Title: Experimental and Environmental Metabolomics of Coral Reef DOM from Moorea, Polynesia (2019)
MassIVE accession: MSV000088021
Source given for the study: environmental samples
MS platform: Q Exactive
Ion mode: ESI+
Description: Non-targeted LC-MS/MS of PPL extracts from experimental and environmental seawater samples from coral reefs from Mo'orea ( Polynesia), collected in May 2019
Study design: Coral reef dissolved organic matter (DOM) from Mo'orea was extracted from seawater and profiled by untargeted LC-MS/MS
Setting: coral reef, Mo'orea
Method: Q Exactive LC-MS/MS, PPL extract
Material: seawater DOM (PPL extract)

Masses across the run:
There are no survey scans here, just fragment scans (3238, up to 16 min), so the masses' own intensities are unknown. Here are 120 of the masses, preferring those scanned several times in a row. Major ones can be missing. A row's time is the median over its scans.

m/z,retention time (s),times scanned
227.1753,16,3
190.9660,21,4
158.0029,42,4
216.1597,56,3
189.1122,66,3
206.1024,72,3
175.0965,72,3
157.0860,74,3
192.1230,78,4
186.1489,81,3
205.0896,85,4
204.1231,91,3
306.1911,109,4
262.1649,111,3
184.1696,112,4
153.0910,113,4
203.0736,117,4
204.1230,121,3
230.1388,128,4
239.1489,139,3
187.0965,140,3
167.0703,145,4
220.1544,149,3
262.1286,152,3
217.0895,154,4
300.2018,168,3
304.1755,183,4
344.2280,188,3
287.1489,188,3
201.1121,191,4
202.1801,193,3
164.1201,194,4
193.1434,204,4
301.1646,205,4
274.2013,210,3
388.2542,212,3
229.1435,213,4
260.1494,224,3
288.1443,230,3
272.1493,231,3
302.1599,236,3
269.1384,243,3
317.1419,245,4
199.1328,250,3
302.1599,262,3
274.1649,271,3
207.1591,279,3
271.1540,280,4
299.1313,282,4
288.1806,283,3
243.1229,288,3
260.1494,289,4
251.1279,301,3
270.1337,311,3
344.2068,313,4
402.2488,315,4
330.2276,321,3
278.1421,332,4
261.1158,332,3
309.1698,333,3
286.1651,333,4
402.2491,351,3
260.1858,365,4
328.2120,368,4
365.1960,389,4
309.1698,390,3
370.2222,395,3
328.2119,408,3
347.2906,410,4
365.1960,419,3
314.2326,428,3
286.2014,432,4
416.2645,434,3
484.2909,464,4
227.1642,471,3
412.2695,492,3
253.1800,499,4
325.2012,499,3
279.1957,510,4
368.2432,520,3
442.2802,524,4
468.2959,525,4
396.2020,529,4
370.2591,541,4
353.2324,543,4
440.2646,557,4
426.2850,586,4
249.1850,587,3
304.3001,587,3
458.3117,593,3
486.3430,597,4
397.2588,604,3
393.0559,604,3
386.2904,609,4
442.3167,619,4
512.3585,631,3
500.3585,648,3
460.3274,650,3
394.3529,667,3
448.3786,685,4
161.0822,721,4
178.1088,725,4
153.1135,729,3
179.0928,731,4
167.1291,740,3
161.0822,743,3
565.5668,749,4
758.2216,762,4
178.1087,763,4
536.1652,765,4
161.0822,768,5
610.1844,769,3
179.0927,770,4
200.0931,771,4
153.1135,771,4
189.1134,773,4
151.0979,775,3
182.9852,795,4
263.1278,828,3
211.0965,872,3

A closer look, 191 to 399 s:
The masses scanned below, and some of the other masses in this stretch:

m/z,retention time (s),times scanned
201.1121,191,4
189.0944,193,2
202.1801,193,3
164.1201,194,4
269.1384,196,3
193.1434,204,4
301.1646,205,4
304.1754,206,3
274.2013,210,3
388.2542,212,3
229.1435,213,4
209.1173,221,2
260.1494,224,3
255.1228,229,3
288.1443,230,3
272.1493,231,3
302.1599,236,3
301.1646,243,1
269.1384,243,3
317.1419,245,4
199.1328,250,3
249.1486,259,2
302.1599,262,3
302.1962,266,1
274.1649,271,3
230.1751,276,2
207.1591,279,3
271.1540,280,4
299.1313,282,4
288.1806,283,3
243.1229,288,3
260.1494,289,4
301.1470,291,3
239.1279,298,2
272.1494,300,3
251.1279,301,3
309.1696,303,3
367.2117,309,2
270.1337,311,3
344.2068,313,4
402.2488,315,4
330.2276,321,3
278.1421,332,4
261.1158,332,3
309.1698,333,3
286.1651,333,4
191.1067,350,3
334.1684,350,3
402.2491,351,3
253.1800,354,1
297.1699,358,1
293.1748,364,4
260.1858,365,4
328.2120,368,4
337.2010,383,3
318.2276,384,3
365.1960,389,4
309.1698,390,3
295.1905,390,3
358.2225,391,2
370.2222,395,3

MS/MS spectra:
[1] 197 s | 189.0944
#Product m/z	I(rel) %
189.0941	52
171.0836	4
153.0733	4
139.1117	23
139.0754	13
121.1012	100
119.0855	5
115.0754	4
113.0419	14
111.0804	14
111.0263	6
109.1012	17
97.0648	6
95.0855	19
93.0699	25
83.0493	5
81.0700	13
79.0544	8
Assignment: Ion formula C9H17O2S+; adduct and structure open.
Annotated peaks:
  m/z 79.0544 C6H7+
  m/z 81.0700 C6H9+
  m/z 83.0493 C5H7O+
  m/z 93.0699 C7H9+
  m/z 95.0855 C7H11+
  m/z 97.0648 C6H9O+
  m/z 109.1012 C8H13+
  m/z 111.0263 C6H7S+
  m/z 111.0804 C7H11O+
  m/z 113.0419 C6H9S+
  m/z 115.0754 C6H11O2+
  m/z 119.0855 C9H11+
  m/z 139.0754 C8H11O2+
  m/z 139.1117 C9H15O+
  m/z 153.0733 C9H13S+
  m/z 189.0941 C9H17O2S+ (precursor)

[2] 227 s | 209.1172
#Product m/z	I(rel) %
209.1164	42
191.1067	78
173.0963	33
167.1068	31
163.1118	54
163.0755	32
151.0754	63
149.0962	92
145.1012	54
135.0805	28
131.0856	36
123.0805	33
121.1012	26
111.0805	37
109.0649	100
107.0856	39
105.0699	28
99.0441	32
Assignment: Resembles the [M+H-H2O]+ spectrum of 5-(6-Methyl-6-hydroxyheptyl)furan-2(5H)-one (CC(C)(O)CCCCCC1C=CC(=O)O1, m/z 195.1380); the precursor differs by +O -H2. That gives C12H17O3+. Treat the relationship as a lead only.
Annotated peaks:
  m/z 99.0441 C5H7O2+
  m/z 105.0699 C8H9+
  m/z 107.0856 C8H11+
  m/z 109.0649 C7H9O+
  m/z 111.0805 C7H11O+
  m/z 163.0755 C10H11O2+
  m/z 163.1118 C11H15O+
  m/z 173.0963 C12H13O+
  m/z 191.1067 C12H15O2+
  m/z 209.1164 C12H17O3+ (precursor)

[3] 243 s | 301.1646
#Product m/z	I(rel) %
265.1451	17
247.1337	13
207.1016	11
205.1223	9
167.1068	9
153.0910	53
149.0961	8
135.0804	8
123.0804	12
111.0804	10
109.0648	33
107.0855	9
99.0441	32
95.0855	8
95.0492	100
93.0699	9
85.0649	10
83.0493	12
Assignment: Ion C15H25O6+, likely [M+H]+ of C15H24O6; structure open.
Annotated peaks:
  m/z 83.0493 C5H7O+
  m/z 85.0649 C5H9O+
  m/z 93.0699 C7H9+
  m/z 95.0492 C6H7O+
  m/z 95.0855 C7H11+
  m/z 99.0441 C5H7O2+
  m/z 107.0855 C8H11+
  m/z 109.0648 C7H9O+
  m/z 111.0804 C7H11O+
  m/z 205.1223 C13H17O2+
  m/z 207.1016 C12H15O3+
  m/z 247.1337 C15H19O3+

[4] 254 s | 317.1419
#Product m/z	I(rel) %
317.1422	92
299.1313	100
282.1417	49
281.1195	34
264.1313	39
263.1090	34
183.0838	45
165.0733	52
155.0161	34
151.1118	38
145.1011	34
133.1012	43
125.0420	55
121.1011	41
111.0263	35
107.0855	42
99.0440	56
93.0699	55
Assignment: Losses from the precursor: H2O to 299.1313. Ranked ion formulas (unconfirmed): C15H25O5S+ 0.81. Assuming C15H25O5S+: fragments: 299.1313 C15H23O4S+, 183.0838 C10H15OS+, 165.0733 C10H13S+, 155.0161 C7H7O2S+, 125.0420 C7H9S+, 111.0263 C6H7S+, 107.0855 C8H11+, 99.0440 C5H7O2+, 93.0699 C7H9+. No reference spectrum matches.

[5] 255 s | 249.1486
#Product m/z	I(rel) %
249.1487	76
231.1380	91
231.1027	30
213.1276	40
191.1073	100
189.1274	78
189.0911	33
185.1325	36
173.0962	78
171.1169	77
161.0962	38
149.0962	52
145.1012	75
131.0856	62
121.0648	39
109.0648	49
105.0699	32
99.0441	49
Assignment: Ion C15H21O3+, likely [M+H]+ of C15H20O3; structure open. Likely class: Prenol lipids. A better scan would help confirm this.
Annotated peaks:
  m/z 99.0441 C5H7O2+
  m/z 105.0699 C8H9+
  m/z 109.0648 C7H9O+
  m/z 161.0962 C11H13O+
  m/z 171.1169 C13H15+
  m/z 173.0962 C12H13O+
  m/z 185.1325 C14H17+
  m/z 189.0911 C12H13O2+
  m/z 189.1274 C13H17O+
  m/z 191.1073 C12H15O2+
  m/z 213.1276 C15H17O+
  m/z 231.1380 C15H19O2+
  m/z 249.1487 C15H21O3+ (precursor)

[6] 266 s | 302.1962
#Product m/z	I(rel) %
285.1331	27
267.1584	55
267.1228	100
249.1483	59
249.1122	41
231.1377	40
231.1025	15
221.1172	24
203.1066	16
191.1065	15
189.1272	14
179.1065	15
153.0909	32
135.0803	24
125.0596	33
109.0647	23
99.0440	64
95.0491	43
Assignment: Ion C15H28NO5+, likely [M+NH4]+ of C15H24O5; structure open.
Annotated peaks:
  m/z 95.0491 C6H7O+
  m/z 99.0440 C5H7O2+
  m/z 109.0647 C7H9O+
  m/z 189.1272 C13H17O+
  m/z 191.1065 C12H15O2+
  m/z 203.1066 C13H15O2+
  m/z 221.1172 C13H17O3+
  m/z 231.1377 C15H19O2+
  m/z 249.1483 C15H21O3+
  m/z 267.1584 C15H23O4+

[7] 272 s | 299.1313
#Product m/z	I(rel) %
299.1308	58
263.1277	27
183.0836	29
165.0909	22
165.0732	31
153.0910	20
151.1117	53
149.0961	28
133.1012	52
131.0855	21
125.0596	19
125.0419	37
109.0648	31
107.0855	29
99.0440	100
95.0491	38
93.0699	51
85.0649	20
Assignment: Tentative composition C15H23O4S+.
Annotated peaks:
  m/z 85.0649 C5H9O+
  m/z 93.0699 C7H9+
  m/z 95.0491 C6H7O+
  m/z 99.0440 C5H7O2+
  m/z 107.0855 C8H11+
  m/z 109.0648 C7H9O+
  m/z 125.0419 C7H9S+
  m/z 165.0732 C10H13S+
  m/z 183.0836 C10H15OS+
  m/z 263.1277 C15H19O4+
  m/z 299.1308 C15H23O4S+ (precursor)

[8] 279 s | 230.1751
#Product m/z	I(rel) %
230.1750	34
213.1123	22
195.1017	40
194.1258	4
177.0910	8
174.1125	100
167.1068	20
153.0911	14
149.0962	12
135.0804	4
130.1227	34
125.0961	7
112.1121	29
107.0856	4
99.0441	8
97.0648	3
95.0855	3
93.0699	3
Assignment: Likely Icaridin, CCC(C)OC(=O)N1CCCCC1CCO (C12H23NO3, [M+H]+). Likely class: Piperidines.
Annotated peaks:
  m/z 99.0441 C5H7O2+
  m/z 107.0856 C8H11+
  m/z 112.1121 C7H14N+
  m/z 130.1227 C7H16NO+ (piece *N1CCCCC1CCO)
  m/z 174.1125 C8H16NO3+ (piece *OC(=O)N1CCCCC1CCO)
  m/z 230.1750 C12H24NO3+ (precursor)
Possible structures for C12H23NO3 [M+H]+ (probability):
  Icaridin, CCC(C)OC(=O)N1CCCCC1CCO (0.76)
  not listed (0.24)

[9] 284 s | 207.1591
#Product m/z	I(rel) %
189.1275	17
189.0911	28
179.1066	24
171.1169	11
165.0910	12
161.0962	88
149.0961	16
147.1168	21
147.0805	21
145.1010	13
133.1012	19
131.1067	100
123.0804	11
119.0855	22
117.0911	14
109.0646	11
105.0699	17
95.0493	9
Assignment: Ion C10H23O4+, likely [M+H]+ of C10H22O4; structure open. Some main peaks are unassigned, so the spectrum may be mixed.

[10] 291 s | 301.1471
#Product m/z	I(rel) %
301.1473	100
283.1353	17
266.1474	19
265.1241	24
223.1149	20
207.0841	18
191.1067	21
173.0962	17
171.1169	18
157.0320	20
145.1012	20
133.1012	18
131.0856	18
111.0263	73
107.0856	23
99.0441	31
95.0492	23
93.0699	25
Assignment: Ranked ion formulas (unconfirmed): C15H25O4S+ 0.83. Assuming C15H25O4S+: fragment formulas: 223.1149 C13H19OS+, 207.0841 C12H15OS+, 191.1067 C12H15O2+, 173.0962 C12H13O+, 171.1169 C13H15+, 157.0320 C7H9O2S+, 111.0263 C6H7S+, 107.0856 C8H11+, 99.0441 C5H7O2+, 95.0492 C6H7O+, 93.0699 C7H9+. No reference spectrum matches.

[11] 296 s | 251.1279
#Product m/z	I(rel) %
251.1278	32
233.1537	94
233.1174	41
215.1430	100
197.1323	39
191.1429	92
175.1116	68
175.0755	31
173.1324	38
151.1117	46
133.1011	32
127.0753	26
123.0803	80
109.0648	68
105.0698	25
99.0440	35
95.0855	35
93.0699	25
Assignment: Ion formula C14H19O4+; adduct and structure open.
Annotated peaks:
  m/z 93.0699 C7H9+
  m/z 95.0855 C7H11+
  m/z 99.0440 C5H7O2+
  m/z 105.0698 C8H9+
  m/z 109.0648 C7H9O+
  m/z 173.1324 C13H17+
  m/z 175.0755 C11H11O2+
  m/z 175.1116 C12H15O+
  m/z 233.1174 C14H17O3+
  m/z 251.1278 C14H19O4+ (precursor)

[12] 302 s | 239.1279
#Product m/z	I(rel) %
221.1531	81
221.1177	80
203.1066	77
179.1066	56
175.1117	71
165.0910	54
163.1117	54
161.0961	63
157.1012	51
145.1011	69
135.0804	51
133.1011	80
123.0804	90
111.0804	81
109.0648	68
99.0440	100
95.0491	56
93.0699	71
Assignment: Ion formula C13H19O4+; adduct and structure open. A better scan would help confirm this.
Annotated peaks:
  m/z 93.0699 C7H9+
  m/z 95.0491 C6H7O+
  m/z 99.0440 C5H7O2+
  m/z 109.0648 C7H9O+
  m/z 111.0804 C7H11O+
  m/z 157.1012 C12H13+
  m/z 161.0961 C11H13O+
  m/z 163.1117 C11H15O+
  m/z 175.1117 C12H15O+
  m/z 179.1066 C11H15O2+
  m/z 203.1066 C13H15O2+
  m/z 221.1177 C13H17O3+

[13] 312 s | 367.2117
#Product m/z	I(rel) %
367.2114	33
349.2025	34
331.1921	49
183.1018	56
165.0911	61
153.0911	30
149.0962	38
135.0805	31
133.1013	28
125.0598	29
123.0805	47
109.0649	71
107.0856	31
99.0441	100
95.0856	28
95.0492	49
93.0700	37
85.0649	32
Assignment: Ion C20H31O6+, likely [M+H]+ of C20H30O6; structure open. A better scan would help confirm this.
Annotated peaks:
  m/z 85.0649 C5H9O+
  m/z 93.0700 C7H9+
  m/z 95.0492 C6H7O+
  m/z 95.0856 C7H11+
  m/z 99.0441 C5H7O2+
  m/z 107.0856 C8H11+
  m/z 109.0649 C7H9O+
  m/z 183.1018 C10H15O3+
  m/z 367.2114 C20H31O6+ (precursor)

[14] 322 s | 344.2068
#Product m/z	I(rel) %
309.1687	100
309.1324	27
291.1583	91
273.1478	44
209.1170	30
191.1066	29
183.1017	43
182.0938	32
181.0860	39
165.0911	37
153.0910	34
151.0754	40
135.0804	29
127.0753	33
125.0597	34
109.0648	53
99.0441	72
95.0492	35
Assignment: Ion C17H30NO6+, likely [M+NH4]+ of C17H26O6; structure open.
Annotated peaks:
  m/z 95.0492 C6H7O+
  m/z 99.0441 C5H7O2+
  m/z 109.0648 C7H9O+
  m/z 151.0754 C9H11O2+
  m/z 181.0860 C10H13O3+
  m/z 182.0938 C10H14O3+•
  m/z 183.1017 C10H15O3+
  m/z 209.1170 C12H17O3+
  m/z 273.1478 C17H21O3+
  m/z 291.1583 C17H23O4+

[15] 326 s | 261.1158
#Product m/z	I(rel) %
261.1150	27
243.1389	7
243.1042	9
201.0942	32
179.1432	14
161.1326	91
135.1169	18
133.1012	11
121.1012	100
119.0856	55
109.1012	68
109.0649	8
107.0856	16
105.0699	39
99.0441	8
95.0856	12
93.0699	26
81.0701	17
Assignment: Ion C12H21O4S+, likely [M+H]+ of C12H20O4S; structure open.
Annotated peaks:
  m/z 81.0701 C6H9+
  m/z 93.0699 C7H9+
  m/z 95.0856 C7H11+
  m/z 99.0441 C5H7O2+
  m/z 105.0699 C8H9+
  m/z 107.0856 C8H11+
  m/z 109.0649 C7H9O+
  m/z 109.1012 C8H13+
  m/z 119.0856 C9H11+
  m/z 135.1169 C10H15+
  m/z 161.1326 C12H17+
  m/z 179.1432 C12H19O+
  m/z 201.0942 C10H17O2S+
  m/z 243.1042 C12H19O3S+
  m/z 261.1150 C12H21O4S+ (precursor)

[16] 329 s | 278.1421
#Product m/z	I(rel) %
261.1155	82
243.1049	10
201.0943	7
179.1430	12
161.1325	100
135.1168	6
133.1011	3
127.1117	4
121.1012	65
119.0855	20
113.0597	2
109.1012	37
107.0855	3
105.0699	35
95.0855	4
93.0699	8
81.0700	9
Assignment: Comes out with scan 15, and the two masses fit one molecule, C12H20O4S, as [M+H]+ there and [M+NH4]+ here. The ion is then C12H24NO4S+.
Annotated peaks:
  m/z 81.0700 C6H9+
  m/z 93.0699 C7H9+
  m/z 105.0699 C8H9+
  m/z 109.1012 C8H13+
  m/z 119.0855 C9H11+
  m/z 127.1117 C8H15O+
  m/z 135.1168 C10H15+
  m/z 179.1430 C12H19O+
  m/z 201.0943 C10H17O2S+
  m/z 243.1049 C12H19O3S+
  m/z 261.1155 C12H21O4S+

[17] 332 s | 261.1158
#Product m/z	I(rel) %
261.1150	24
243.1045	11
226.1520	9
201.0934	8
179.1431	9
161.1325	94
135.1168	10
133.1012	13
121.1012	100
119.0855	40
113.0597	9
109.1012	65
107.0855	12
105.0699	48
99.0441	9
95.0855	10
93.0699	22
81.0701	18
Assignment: Ion C12H21O4S+, likely [M+H]+ of C12H20O4S; structure open.
Annotated peaks:
  m/z 81.0701 C6H9+
  m/z 93.0699 C7H9+
  m/z 95.0855 C7H11+
  m/z 99.0441 C5H7O2+
  m/z 105.0699 C8H9+
  m/z 107.0855 C8H11+
  m/z 109.1012 C8H13+
  m/z 113.0597 C6H9O2+
  m/z 119.0855 C9H11+
  m/z 135.1168 C10H15+
  m/z 161.1325 C12H17+
  m/z 179.1431 C12H19O+
  m/z 243.1045 C12H19O3S+
  m/z 261.1150 C12H21O4S+ (precursor)

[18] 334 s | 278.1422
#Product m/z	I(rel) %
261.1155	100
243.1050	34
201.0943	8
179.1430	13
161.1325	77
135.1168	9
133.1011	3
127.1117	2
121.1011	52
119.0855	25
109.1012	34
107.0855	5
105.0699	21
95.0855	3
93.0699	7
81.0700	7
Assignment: Appears at about the same time as scan 15, and the two masses fit one molecule, C12H20O4S, as [M+H]+ there and [M+NH4]+ here. The ion is then C12H24NO4S+.
Annotated peaks:
  m/z 81.0700 C6H9+
  m/z 93.0699 C7H9+
  m/z 105.0699 C8H9+
  m/z 107.0855 C8H11+
  m/z 109.1012 C8H13+
  m/z 119.0855 C9H11+
  m/z 135.1168 C10H15+
  m/z 179.1430 C12H19O+
  m/z 201.0943 C10H17O2S+
  m/z 243.1050 C12H19O3S+
  m/z 261.1155 C12H21O4S+

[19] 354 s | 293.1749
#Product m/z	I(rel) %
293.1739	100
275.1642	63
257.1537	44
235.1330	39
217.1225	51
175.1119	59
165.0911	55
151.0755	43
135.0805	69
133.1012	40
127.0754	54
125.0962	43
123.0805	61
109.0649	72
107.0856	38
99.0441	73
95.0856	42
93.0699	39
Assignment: Ion formula C17H25O4+; adduct and structure open.
Annotated peaks:
  m/z 93.0699 C7H9+
  m/z 95.0856 C7H11+
  m/z 99.0441 C5H7O2+
  m/z 107.0856 C8H11+
  m/z 109.0649 C7H9O+
  m/z 151.0755 C9H11O2+
  m/z 175.1119 C12H15O+
  m/z 217.1225 C14H17O2+
  m/z 235.1330 C14H19O3+
  m/z 257.1537 C17H21O2+
  m/z 275.1642 C17H23O3+
  m/z 293.1739 C17H25O4+ (precursor)

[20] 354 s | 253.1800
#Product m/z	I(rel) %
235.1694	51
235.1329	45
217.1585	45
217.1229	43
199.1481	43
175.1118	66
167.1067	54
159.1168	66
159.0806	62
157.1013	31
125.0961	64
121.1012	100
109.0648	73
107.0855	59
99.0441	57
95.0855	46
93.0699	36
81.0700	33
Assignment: Ion formula C15H25O3+; adduct and structure open.
Annotated peaks:
  m/z 81.0700 C6H9+
  m/z 93.0699 C7H9+
  m/z 95.0855 C7H11+
  m/z 99.0441 C5H7O2+
  m/z 107.0855 C8H11+
  m/z 109.0648 C7H9O+
  m/z 157.1013 C12H13+
  m/z 159.1168 C12H15+
  m/z 175.1118 C12H15O+
  m/z 199.1481 C15H19+
  m/z 217.1585 C15H21O+
  m/z 235.1694 C15H23O2+

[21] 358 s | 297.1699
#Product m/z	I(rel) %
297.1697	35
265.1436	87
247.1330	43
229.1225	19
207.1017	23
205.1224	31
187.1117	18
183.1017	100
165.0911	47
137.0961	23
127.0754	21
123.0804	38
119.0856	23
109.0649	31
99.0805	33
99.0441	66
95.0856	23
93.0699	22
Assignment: Ion formula C16H25O5+; adduct and structure open.
Annotated peaks:
  m/z 93.0699 C7H9+
  m/z 95.0856 C7H11+
  m/z 99.0441 C5H7O2+
  m/z 99.0805 C6H11O+
  m/z 109.0649 C7H9O+
  m/z 119.0856 C9H11+
  m/z 183.1017 C10H15O3+
  m/z 187.1117 C13H15O+
  m/z 205.1224 C13H17O2+
  m/z 207.1017 C12H15O3+
  m/z 229.1225 C15H17O2+
  m/z 247.1330 C15H19O3+
  m/z 265.1436 C15H21O4+
  m/z 297.1697 C16H25O5+ (precursor)

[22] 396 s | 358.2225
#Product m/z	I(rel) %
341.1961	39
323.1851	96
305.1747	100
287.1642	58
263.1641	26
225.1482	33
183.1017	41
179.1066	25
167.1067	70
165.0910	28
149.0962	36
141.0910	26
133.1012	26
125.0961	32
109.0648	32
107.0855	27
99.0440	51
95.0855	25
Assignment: Ion C18H32NO6+, likely [M+NH4]+ of C18H28O6; structure open.
Annotated peaks:
  m/z 95.0855 C7H11+
  m/z 99.0440 C5H7O2+
  m/z 107.0855 C8H11+
  m/z 109.0648 C7H9O+
  m/z 141.0910 C8H13O2+
  m/z 179.1066 C11H15O2+
  m/z 183.1017 C10H15O3+
  m/z 225.1482 C13H21O3+
  m/z 263.1641 C16H23O3+
  m/z 287.1642 C18H23O3+
  m/z 305.1747 C18H25O4+
  m/z 323.1851 C18H27O5+
  m/z 341.1961 C18H29O6+

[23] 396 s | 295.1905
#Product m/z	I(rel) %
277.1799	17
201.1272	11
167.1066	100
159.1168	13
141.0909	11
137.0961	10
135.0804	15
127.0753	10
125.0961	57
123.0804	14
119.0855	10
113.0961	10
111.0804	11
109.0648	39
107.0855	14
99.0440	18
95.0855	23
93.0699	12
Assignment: Ion C17H27O4+, likely [M+H]+ of C17H26O4; structure open.
Annotated peaks:
  m/z 93.0699 C7H9+
  m/z 95.0855 C7H11+
  m/z 99.0440 C5H7O2+
  m/z 107.0855 C8H11+
  m/z 109.0648 C7H9O+
  m/z 111.0804 C7H11O+
  m/z 113.0961 C7H13O+
  m/z 119.0855 C9H11+
  m/z 141.0909 C8H13O2+
  m/z 159.1168 C12H15+
  m/z 201.1272 C14H17O+
  m/z 277.1799 C17H25O3+

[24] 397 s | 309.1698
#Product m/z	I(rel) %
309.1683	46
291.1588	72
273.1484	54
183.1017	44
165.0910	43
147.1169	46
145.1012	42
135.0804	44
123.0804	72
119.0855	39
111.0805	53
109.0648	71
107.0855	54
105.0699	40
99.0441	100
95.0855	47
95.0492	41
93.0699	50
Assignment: Ion formula C17H25O5+; adduct and structure open.
Annotated peaks:
  m/z 93.0699 C7H9+
  m/z 95.0492 C6H7O+
  m/z 95.0855 C7H11+
  m/z 99.0441 C5H7O2+
  m/z 105.0699 C8H9+
  m/z 107.0855 C8H11+
  m/z 109.0648 C7H9O+
  m/z 111.0805 C7H11O+
  m/z 119.0855 C9H11+
  m/z 183.1017 C10H15O3+
  m/z 273.1484 C17H21O3+
  m/z 291.1588 C17H23O4+
  m/z 309.1683 C17H25O5+ (precursor)

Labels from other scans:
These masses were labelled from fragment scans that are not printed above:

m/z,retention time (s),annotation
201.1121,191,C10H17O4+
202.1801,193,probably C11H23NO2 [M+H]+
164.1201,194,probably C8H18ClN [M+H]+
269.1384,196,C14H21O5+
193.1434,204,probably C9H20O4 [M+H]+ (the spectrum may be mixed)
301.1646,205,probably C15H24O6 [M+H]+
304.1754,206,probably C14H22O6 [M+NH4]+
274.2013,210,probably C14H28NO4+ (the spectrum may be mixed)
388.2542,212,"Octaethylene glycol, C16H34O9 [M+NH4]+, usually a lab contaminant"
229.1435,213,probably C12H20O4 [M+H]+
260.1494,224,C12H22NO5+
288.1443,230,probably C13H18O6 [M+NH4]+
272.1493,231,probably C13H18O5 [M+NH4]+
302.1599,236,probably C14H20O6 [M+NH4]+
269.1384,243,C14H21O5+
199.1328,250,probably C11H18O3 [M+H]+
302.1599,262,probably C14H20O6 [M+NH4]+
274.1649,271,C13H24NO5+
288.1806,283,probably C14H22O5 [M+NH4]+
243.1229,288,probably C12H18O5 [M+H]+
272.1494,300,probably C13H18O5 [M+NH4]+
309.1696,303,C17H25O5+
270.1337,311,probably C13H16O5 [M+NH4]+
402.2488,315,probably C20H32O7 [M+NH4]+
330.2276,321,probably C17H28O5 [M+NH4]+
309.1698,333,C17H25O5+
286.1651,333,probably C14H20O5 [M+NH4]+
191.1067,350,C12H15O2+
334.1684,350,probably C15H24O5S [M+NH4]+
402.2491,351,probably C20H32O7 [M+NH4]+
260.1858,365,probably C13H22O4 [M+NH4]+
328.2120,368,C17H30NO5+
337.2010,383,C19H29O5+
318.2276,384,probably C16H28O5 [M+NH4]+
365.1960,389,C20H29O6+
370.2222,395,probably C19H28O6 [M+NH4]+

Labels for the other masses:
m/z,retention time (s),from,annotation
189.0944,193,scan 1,C9H17O2S+
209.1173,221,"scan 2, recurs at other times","C12H17O3+ (perhaps background, or a peak's tail)"
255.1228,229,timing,probably [M+H]+ of the molecule that gives 272.1493 (C13H18O5)
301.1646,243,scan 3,probably C15H24O6 [M+H]+
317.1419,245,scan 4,unlabelled
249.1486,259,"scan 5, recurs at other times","probably C15H20O3 [M+H]+ (perhaps background, or a peak's tail)"
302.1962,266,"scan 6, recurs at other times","probably C15H24O5 [M+NH4]+ (perhaps background, or a peak's tail)"
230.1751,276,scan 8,"likely Icaridin, C12H23NO3 [M+H]+"
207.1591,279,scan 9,probably C10H22O4 [M+H]+ (the spectrum may be mixed)
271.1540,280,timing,probably [M+H]+ of the molecule that gives 288.1806 (C14H22O5)
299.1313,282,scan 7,tentatively C15H23O4S+
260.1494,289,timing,probably [M+NH4]+ of the molecule that gives 243.1229 (C12H18O5)
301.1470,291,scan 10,unlabelled
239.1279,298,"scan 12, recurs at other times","probably C13H19O4+ (perhaps background, or a peak's tail)"
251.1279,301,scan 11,C14H19O4+
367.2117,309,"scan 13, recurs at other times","probably C20H30O6 [M+H]+ (perhaps background, or a peak's tail)"
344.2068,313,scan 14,probably C17H26O6 [M+NH4]+
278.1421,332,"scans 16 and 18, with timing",probably [M+NH4]+ of the molecule that gives 261.1158 (C12H20O4S)
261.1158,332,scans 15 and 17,probably C12H20O4S [M+H]+
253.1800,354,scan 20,C15H25O3+
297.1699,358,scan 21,C16H25O5+
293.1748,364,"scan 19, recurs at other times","C17H25O4+ (perhaps background, or a peak's tail)"
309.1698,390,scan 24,C17H25O5+
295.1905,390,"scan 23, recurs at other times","probably C17H26O4 [M+H]+ (perhaps background, or a peak's tail)"
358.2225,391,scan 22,probably C18H28O6 [M+NH4]+

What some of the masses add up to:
- At 231 s, 2 masses probably come from one molecule, C13H18O5: 272.1493 [M+NH4]+ and 255.1228 [M+H]+.
- At 283 s, 2 masses probably come from one molecule, C14H22O5: 288.1806 [M+NH4]+ and 271.1540 [M+H]+.
- At 288 s, 2 masses probably come from one molecule, C12H18O5: 243.1229 [M+H]+ and 260.1494 [M+NH4]+.
- At 332 s, 2 masses probably come from one molecule, C12H20O4S: 261.1158 [M+H]+ and 278.1421 [M+NH4]+.